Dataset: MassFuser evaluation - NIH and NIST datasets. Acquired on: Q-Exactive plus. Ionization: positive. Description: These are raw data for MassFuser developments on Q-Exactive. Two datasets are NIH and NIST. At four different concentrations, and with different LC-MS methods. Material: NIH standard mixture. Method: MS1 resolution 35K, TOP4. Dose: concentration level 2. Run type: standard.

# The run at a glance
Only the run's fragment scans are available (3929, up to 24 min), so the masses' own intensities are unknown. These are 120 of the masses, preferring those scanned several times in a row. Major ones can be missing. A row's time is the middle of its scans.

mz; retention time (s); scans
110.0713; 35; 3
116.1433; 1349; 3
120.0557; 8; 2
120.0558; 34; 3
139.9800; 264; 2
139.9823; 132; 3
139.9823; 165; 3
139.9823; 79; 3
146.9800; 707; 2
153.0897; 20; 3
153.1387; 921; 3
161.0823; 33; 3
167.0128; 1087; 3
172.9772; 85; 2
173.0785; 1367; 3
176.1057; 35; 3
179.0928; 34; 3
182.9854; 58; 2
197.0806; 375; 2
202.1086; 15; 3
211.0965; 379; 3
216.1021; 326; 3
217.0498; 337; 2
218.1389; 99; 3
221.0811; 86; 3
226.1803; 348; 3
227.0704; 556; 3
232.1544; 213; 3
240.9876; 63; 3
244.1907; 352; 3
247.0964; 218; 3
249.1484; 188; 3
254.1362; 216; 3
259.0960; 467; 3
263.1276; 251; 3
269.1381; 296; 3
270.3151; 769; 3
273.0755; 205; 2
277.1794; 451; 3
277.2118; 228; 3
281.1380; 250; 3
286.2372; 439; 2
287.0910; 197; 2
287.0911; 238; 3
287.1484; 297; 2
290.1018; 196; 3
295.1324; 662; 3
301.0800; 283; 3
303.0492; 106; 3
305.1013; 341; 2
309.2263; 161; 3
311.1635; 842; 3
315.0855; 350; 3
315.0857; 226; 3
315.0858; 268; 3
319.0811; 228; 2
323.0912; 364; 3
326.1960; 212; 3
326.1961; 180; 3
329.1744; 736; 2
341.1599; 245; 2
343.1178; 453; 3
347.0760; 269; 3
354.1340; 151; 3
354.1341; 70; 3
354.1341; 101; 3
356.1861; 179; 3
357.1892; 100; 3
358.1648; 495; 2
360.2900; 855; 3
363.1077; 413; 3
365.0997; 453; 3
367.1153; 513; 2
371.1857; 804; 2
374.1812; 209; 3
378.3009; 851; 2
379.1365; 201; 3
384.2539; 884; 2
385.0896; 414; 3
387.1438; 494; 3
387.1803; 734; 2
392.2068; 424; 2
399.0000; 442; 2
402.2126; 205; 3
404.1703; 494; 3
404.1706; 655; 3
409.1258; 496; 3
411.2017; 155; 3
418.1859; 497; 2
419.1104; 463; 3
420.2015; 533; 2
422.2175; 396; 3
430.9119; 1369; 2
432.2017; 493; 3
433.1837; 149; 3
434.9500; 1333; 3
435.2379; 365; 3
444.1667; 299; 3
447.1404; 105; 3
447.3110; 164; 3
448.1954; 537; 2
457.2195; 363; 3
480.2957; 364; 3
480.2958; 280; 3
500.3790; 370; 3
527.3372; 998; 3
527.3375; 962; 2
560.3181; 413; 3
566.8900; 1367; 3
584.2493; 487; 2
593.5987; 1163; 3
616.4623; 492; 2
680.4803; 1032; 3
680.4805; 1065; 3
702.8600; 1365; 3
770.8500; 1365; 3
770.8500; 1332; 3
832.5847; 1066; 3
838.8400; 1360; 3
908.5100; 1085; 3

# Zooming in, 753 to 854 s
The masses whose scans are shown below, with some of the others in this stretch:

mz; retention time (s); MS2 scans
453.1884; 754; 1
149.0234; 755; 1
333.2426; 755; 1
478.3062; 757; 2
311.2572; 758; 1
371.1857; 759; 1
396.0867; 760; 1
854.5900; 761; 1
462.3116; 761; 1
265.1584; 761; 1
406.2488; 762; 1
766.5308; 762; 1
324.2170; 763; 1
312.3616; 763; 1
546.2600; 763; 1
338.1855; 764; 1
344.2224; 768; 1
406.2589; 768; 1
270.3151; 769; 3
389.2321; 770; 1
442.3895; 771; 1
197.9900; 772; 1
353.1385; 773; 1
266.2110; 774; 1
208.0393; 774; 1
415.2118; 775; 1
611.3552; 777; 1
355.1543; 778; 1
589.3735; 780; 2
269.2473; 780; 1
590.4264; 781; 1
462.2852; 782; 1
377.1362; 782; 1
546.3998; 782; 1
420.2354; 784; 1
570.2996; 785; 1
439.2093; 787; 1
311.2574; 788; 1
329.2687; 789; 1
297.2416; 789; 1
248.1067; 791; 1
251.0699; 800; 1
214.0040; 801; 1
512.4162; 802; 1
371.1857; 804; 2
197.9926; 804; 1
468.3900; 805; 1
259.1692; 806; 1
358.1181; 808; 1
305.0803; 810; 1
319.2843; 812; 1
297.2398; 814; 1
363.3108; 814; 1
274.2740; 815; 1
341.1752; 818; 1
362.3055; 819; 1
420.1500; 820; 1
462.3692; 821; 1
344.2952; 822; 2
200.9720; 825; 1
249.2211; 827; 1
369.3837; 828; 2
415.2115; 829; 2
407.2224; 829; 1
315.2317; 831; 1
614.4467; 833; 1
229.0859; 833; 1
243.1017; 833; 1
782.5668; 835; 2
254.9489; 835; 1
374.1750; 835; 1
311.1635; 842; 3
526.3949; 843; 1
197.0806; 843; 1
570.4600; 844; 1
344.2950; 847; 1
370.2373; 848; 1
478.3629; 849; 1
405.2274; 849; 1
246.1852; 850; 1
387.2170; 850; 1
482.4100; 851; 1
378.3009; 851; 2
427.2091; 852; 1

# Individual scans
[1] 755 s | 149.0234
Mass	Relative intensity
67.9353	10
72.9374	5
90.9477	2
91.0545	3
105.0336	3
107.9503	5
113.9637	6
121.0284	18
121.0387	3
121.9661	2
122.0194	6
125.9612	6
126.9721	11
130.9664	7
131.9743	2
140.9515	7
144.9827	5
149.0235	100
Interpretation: Neutral losses: CO to 121.0284, CO2 to 105.0336. Composition C8H5O3+; not identified further.

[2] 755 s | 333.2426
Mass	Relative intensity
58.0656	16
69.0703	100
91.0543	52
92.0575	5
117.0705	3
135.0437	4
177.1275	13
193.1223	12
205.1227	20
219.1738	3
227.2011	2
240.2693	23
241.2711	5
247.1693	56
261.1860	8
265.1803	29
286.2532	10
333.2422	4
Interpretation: Neutral losses: C5H8 to 265.1803. Ion C21H33O3+, likely [M+H]+ of C21H32O3; structure open. Confidence 0.75.

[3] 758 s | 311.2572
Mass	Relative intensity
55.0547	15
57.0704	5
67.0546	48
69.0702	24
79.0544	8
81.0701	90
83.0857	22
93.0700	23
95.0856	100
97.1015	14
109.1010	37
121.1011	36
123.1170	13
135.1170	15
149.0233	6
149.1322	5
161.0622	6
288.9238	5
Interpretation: Composition C19H35O3+; not identified further. Confidence 1.00. Likely class: Fatty Acyls.

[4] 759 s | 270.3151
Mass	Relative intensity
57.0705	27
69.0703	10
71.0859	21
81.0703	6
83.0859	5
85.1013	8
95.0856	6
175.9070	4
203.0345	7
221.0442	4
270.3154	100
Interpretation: Composition C18H40N+; not identified further. Confidence 1.00. Likely class: Organonitrogen compounds.

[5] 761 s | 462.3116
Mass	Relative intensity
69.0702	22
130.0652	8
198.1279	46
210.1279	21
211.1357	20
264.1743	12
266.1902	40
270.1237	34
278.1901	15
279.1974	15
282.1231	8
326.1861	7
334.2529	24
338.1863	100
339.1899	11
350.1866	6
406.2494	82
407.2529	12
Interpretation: echinulin, C29H39N3O2, [M+H]+, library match (level 2). SMILES C=CC(C)(C)c1[nH]c2c(CC=C(C)C)cc(CC=C(C)C)cc2c1CC1NC(=O)C(C)NC1=O. Class: Organic acids and derivatives / Carboxylic acids and derivatives.

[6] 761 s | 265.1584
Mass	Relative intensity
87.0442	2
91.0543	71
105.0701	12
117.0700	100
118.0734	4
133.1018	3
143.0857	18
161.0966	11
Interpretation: Composition C19H21O+; not identified further. Confidence 1.00.

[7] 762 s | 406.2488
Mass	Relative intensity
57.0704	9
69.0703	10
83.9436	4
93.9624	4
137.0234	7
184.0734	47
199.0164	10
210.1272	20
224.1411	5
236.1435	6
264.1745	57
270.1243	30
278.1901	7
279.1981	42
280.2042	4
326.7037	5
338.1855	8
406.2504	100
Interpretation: Neutral losses: C5H8 to 338.1855. Fragments with one fitting formula: 69.0703 C5H9+, 57.0704 C4H9+.

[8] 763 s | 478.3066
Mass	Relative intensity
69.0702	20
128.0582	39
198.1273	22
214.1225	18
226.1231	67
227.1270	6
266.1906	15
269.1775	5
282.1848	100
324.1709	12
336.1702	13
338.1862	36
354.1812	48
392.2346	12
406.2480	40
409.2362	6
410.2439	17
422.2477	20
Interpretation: Ion C29H40N3O3+, likely [M+H]+ of C29H39N3O3; structure open. Confidence 0.96.

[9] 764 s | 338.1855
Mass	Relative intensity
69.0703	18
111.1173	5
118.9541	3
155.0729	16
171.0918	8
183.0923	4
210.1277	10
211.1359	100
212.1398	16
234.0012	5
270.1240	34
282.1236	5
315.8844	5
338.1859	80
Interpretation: Neutral losses: C5H8 to 270.1240. Ion C20H24N3O2+, likely [M+H]+ of C20H23N3O2; structure open. Confidence 0.80.

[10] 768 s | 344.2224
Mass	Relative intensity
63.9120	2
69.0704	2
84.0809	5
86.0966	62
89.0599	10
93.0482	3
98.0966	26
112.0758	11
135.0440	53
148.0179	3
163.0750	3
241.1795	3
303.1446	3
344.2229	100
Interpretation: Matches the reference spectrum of Piperolein B. Formula C21H29NO3, ion [M+H]+, structure O=C(CCCCCCC=Cc1ccc2c(c1)OCO2)N1CCCCC1. Class: Organoheterocyclic compounds / Benzodioxoles.

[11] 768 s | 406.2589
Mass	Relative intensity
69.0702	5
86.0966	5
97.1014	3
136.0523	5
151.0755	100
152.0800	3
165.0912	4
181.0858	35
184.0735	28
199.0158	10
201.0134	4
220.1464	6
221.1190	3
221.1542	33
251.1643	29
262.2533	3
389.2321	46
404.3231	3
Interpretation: Composition C23H36NO5+; not identified further. Confidence 1.00. Likely class: Dibenzylbutane lignans.

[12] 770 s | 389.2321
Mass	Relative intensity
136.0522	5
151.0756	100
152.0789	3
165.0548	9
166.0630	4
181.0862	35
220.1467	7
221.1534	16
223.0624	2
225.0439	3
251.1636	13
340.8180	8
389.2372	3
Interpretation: Composition C23H33O5+; not identified further. Confidence 0.99.

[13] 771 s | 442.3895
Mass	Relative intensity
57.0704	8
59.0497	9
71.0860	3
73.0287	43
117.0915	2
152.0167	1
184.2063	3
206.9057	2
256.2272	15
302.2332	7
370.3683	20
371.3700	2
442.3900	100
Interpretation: Composition C26H52NO4+; not identified further. Confidence 0.90.

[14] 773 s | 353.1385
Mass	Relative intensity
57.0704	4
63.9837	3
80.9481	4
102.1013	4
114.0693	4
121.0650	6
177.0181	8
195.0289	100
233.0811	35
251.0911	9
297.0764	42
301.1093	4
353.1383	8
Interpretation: Composition C21H21O5+; not identified further. Confidence 0.99.

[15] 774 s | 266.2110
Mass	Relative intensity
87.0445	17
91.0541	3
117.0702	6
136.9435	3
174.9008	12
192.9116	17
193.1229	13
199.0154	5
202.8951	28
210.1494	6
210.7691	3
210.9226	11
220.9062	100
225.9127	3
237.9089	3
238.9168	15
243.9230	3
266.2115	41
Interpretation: Tentative composition C16H28NO2+. A better scan would help confirm this. Some main peaks are unassigned, so the spectrum may be mixed.

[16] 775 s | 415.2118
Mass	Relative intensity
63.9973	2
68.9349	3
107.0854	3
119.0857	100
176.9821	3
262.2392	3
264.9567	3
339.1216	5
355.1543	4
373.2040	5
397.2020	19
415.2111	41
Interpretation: Neutral losses: H2O to 397.2020. Tentative composition C24H31O6+. Confidence 0.82.
Ranked candidates: Schizandrin, COc1cc2c(c(OC)c1OC)-c1c(cc(OC)c(OC)c1OC)CC(C)(O)C(C)C2 as [M+H-H2O]+: 29% | Dimethyldibenzylidene sorbitol, Cc1ccc(C2OC3COC(c4ccc(C)c(C)c4)OC3C(C(O)CO)O2)cc1C as [M+H]+: 3% | other: 68%

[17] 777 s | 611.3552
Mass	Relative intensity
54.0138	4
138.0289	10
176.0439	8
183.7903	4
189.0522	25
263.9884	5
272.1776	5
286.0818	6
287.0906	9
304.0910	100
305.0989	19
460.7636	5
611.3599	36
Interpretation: Tentatively CCCCCCCCCc1ccc(OCCOCCOCCOCCOCCOCCOCCOCCO)cc1 or a related isomer (C31H56O9, [M+K]+). Confidence 0.52. Likely class: Phenol ethers. This ion alone may not settle the call.

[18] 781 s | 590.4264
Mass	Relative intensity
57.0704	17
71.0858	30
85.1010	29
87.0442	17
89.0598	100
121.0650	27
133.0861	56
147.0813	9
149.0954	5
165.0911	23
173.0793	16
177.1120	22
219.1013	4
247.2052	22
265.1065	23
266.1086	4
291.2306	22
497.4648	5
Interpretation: Appears at about the same time as scan 17, and together they fit one molecule, C31H56O9, as [M+K]+ there and [M+NH4]+ here. Tentatively CCCCCCCCCc1ccc(OCCOCCOCCOCCOCCOCCOCCOCCO)cc1 or a related isomer (C31H56O9, [M+NH4]+). Confidence 0.53. Likely class: Phenol ethers.
Ranked candidates for C31H56O9 [M+NH4]+: CCCCCCCCCc1ccc(OCCOCCOCCOCCOCCOCCOCCOCCO)cc1: 42% | CCCCCCC(C)(C)c1ccc(OCCOCCOCCOCCOCCOCCOCCOCCO)cc1: 7% | CCC(C)CCC(CC)c1ccc(OCCOCCOCCOCCOCCOCCOCCOCCO)cc1: 3% | other: 48%

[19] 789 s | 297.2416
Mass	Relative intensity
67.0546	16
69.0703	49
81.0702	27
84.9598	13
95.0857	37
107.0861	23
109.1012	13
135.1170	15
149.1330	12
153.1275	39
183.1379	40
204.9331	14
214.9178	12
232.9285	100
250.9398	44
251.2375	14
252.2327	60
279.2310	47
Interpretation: Neutral losses: H2O to 279.2310. Tentative composition C18H33O3+. Confidence 0.82.

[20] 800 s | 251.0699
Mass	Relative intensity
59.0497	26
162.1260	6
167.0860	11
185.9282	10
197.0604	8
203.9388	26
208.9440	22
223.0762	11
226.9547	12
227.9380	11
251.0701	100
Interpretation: Neutral losses: CO to 223.0762. Tentative composition C16H11O3+.

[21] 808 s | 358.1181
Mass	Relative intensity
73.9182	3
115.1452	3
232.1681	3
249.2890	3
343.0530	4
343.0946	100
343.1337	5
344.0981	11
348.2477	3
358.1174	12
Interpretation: Formula candidates: C21H16N3O3+, score 0.15.

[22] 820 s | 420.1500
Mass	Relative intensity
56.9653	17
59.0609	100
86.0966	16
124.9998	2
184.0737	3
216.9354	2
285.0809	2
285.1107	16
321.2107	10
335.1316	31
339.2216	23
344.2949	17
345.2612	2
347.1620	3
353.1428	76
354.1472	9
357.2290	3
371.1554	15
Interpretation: Fragments with one fitting formula: 86.0966 C5H12N+, 59.0609 C2H7N2+.

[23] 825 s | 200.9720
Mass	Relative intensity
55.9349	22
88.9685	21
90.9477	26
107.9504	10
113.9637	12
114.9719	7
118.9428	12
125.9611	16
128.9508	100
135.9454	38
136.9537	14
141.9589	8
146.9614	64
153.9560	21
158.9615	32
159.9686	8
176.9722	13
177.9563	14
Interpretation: Likely inorganic or metal-containing ion. Confidence 0.80.

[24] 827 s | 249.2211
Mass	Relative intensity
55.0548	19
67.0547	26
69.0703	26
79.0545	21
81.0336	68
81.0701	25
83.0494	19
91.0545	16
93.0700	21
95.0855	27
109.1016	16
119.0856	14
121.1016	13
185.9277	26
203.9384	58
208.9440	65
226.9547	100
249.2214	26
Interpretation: Tentative composition C17H29O+. Confidence 0.88.

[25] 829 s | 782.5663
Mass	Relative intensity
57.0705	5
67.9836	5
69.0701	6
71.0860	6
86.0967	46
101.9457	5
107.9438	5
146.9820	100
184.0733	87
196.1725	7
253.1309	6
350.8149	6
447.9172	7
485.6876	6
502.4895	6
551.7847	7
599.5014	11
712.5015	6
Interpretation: Ion C42H82NNaO8P+, likely [M+Na]+ of C42H82NO8P; structure open. Confidence 0.72. Likely class: Glycerophospholipids.

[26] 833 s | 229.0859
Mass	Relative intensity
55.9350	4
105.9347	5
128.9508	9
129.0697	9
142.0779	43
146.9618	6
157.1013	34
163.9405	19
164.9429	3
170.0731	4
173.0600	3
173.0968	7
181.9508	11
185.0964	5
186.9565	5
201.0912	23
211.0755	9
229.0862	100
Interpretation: Neutral losses: H2O to 211.0755, CO to 201.0912, CO2 to 185.0964. Tentatively trioxsalen, Cc1cc2cc3c(C)cc(=O)oc3c(C)c2o1 or a related isomer (C14H12O3, [M+H]+). Confidence 0.65. Likely class: Coumarins and derivatives.
Ranked candidates for C14H12O3 [M+H]+: trioxsalen, Cc1cc2cc3c(C)cc(=O)oc3c(C)c2o1: 22% | 4,10-dimethyl-8H-pyrano[3,2-g]chromen-2-one, Cc1cc(=O)oc2c(C)c3c(cc12)C=CCO3: 4% | other: 74%

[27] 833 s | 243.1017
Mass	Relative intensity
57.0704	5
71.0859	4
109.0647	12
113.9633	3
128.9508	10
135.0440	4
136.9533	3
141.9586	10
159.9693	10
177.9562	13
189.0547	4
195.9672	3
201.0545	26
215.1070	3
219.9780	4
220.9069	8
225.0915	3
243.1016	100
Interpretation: Neutral losses: H2O to 225.0915, CO to 215.1070, C3H6 to 201.0545. Fragments with one fitting formula: 109.0647 C7H9O+, 71.0859 C5H11+, 57.0704 C4H9+.

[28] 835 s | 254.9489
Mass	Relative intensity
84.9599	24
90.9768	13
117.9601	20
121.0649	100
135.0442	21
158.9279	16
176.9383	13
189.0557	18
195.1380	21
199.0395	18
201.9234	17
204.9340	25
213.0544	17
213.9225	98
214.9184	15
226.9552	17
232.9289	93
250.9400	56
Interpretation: Likely inorganic or metal-containing ion. Confidence 0.65.

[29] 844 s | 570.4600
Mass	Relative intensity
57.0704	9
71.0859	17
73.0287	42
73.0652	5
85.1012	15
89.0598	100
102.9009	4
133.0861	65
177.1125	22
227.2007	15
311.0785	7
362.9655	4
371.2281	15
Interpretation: Tentatively CCCCCCCCCCCCCOCCOCCOCCOCCOCCOCCOCCOCCO or a related isomer (C29H60O9, [M+NH4]+). Confidence 0.54. Likely class: Organooxygen compounds.

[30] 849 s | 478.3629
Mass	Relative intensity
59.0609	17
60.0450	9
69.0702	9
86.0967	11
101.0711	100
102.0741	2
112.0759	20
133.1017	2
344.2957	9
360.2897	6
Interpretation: Fragments with one fitting formula: 112.0759 C6H10NO+, 101.0711 C4H9N2O+, 86.0967 C5H12N+, 60.0450 C2H6NO+, 59.0609 C2H7N2+. Formula candidates: C27H48N3O4+, score 0.22.

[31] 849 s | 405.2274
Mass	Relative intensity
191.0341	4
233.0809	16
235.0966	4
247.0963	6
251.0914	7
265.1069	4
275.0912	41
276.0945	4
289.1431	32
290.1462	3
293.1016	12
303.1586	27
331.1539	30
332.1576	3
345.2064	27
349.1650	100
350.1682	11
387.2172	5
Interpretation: [M+H]+ of 3-[5-hydroxy-7-methoxy-2,3-dimethyl-6-(3-methylbut-2-enyl)-4-oxo-2,3-dihydrochromen-8-yl]hexanoic acid (C23H32O6); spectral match. CCCC(CC(=O)O)c1c(OC)c(CC=C(C)C)c(O)c2c1OC(C)C(C)C2=O. Belongs to Organoheterocyclic compounds > Benzopyrans.

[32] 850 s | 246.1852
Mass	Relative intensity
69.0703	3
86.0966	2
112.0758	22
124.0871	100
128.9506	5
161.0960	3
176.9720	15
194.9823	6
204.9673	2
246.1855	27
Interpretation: Fragments with one fitting formula: 112.0758 C6H10NO+.

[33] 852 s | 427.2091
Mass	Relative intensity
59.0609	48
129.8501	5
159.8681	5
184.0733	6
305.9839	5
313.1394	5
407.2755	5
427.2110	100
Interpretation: Comes out with scan 31, and together they fit one molecule, C23H32O6, as [M+H]+ there and [M+Na]+ here. That would make the ion C23H32NaO6+.

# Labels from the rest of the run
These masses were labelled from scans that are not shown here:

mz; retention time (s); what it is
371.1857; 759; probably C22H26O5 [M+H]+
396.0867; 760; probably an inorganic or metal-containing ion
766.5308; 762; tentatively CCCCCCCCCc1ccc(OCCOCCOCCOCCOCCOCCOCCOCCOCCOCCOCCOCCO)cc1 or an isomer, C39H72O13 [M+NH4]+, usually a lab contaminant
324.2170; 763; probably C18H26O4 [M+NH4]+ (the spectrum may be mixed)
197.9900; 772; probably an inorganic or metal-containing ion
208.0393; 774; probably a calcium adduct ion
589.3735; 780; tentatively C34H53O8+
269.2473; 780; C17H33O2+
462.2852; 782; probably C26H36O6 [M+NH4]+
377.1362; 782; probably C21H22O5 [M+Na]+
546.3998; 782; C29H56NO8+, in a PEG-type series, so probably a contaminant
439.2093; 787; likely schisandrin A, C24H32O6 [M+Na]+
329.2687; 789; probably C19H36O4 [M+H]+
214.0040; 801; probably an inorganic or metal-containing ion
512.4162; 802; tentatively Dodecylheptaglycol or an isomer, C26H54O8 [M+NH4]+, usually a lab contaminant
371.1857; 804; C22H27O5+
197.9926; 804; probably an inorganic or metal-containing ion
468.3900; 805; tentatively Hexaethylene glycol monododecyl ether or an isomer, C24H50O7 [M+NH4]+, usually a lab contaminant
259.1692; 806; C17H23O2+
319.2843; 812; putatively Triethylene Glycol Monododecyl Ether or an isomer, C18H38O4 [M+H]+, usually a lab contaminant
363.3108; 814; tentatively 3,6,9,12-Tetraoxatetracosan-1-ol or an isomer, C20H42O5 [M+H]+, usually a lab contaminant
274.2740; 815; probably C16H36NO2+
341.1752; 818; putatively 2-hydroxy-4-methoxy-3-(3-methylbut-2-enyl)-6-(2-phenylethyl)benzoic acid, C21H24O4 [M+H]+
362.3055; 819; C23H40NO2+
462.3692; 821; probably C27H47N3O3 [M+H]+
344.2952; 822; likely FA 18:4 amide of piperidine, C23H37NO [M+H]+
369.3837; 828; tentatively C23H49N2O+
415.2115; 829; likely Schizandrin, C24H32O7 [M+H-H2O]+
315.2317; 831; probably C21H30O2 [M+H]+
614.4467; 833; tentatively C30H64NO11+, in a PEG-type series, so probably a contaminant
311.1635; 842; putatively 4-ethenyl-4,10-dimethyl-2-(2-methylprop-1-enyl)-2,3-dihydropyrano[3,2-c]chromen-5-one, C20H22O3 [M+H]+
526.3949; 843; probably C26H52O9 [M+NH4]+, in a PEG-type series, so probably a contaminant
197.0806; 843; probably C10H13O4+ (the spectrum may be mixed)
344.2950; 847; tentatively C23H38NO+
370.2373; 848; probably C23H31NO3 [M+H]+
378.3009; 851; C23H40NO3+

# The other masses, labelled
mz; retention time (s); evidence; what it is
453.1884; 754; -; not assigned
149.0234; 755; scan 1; probably C8H5O3+
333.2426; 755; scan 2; probably C21H32O3 [M+H]+
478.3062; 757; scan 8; probably C29H39N3O3 [M+H]+
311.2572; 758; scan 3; C19H35O3+
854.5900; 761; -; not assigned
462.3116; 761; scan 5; putatively echinulin, C29H39N3O2 [M+H]+
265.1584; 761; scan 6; C19H21O+
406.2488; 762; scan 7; not assigned
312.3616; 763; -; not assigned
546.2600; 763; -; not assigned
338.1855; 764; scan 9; probably C20H23N3O2 [M+H]+
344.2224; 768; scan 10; putatively Piperolein B, C21H29NO3 [M+H]+
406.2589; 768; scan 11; C23H36NO5+
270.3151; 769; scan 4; C18H40N+
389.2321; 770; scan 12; C23H33O5+
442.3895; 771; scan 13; C26H52NO4+
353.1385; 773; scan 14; C21H21O5+
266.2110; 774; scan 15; tentatively C16H28NO2+ (the spectrum may be mixed)
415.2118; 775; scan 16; tentatively C24H31O6+
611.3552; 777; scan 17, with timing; probably [M+K]+ of the molecule that gives 590.4264 (tentatively CCCCCCCCCc1ccc(OCCOCCOCCOCCOCCOCCOCCOCCO)cc1 or an isomer), usually a lab contaminant
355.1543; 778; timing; probably [M+H]+ of the molecule that gives 377.1362 (C21H22O5)
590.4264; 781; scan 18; tentatively CCCCCCCCCc1ccc(OCCOCCOCCOCCOCCOCCOCCOCCO)cc1 or an isomer, C31H56O9 [M+NH4]+, usually a lab contaminant
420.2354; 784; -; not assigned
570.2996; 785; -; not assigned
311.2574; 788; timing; probably [M+H-H2O]+ of the molecule that gives 329.2687 (C19H36O4)
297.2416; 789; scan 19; tentatively C18H33O3+
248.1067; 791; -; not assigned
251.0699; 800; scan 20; tentatively C16H11O3+
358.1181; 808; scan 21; not assigned
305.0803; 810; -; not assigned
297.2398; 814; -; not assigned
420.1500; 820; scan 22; not assigned
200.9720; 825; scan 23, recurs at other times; probably an inorganic or metal-containing ion (perhaps background, or a peak's tail)
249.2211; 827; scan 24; tentatively C17H29O+
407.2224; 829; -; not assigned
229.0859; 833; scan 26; tentatively trioxsalen or an isomer, C14H12O3 [M+H]+
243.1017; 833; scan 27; not assigned
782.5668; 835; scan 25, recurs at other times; probably C42H82NO8P [M+Na]+ (perhaps background, or a peak's tail)
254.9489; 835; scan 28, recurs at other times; probably an inorganic or metal-containing ion (perhaps background, or a peak's tail)
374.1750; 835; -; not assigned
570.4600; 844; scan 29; tentatively CCCCCCCCCCCCCOCCOCCOCCOCCOCCOCCOCCOCCO or an isomer, C29H60O9 [M+NH4]+, usually a lab contaminant
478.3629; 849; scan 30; not assigned
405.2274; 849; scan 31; putatively 3-[5-hydroxy-7-methoxy-2,3-dimethyl-6-(3-methylbut-2-enyl)-4-oxo-2,3-dihydrochromen-8-yl]hexanoic acid, C23H32O6 [M+H]+
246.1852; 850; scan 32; not assigned
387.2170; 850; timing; probably [M+H-H2O]+ of the molecule that gives 405.2274 (C23H32O6)
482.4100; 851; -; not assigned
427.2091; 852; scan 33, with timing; probably [M+Na]+ of the molecule that gives 405.2274 (C23H32O6)

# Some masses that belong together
- At 781 s, 2 masses probably come from one molecule, tentatively CCCCCCCCCc1ccc(OCCOCCOCCOCCOCCOCCOCCOCCO)cc1 or an isomer (C31H56O9), usually a lab contaminant: 590.4264 [M+NH4]+ and 611.3552 [M+K]+.
- At 782 s, 2 masses probably come from one molecule, C21H22O5: 377.1362 [M+Na]+ and 355.1543 [M+H]+.
- At 789 s, 2 masses probably come from one molecule, C19H36O4: 329.2687 [M+H]+ and 311.2574 [M+H-H2O]+.
- At 849 s, 3 masses probably come from one molecule, putatively 3-[5-hydroxy-7-methoxy-2,3-dimethyl-6-(3-methylbut-2-enyl)-4-oxo-2,3-dihydrochromen-8-yl]hexanoic acid (C23H32O6): 405.2274 [M+H]+, 427.2091 [M+Na]+ and 387.2170 [M+H-H2O]+.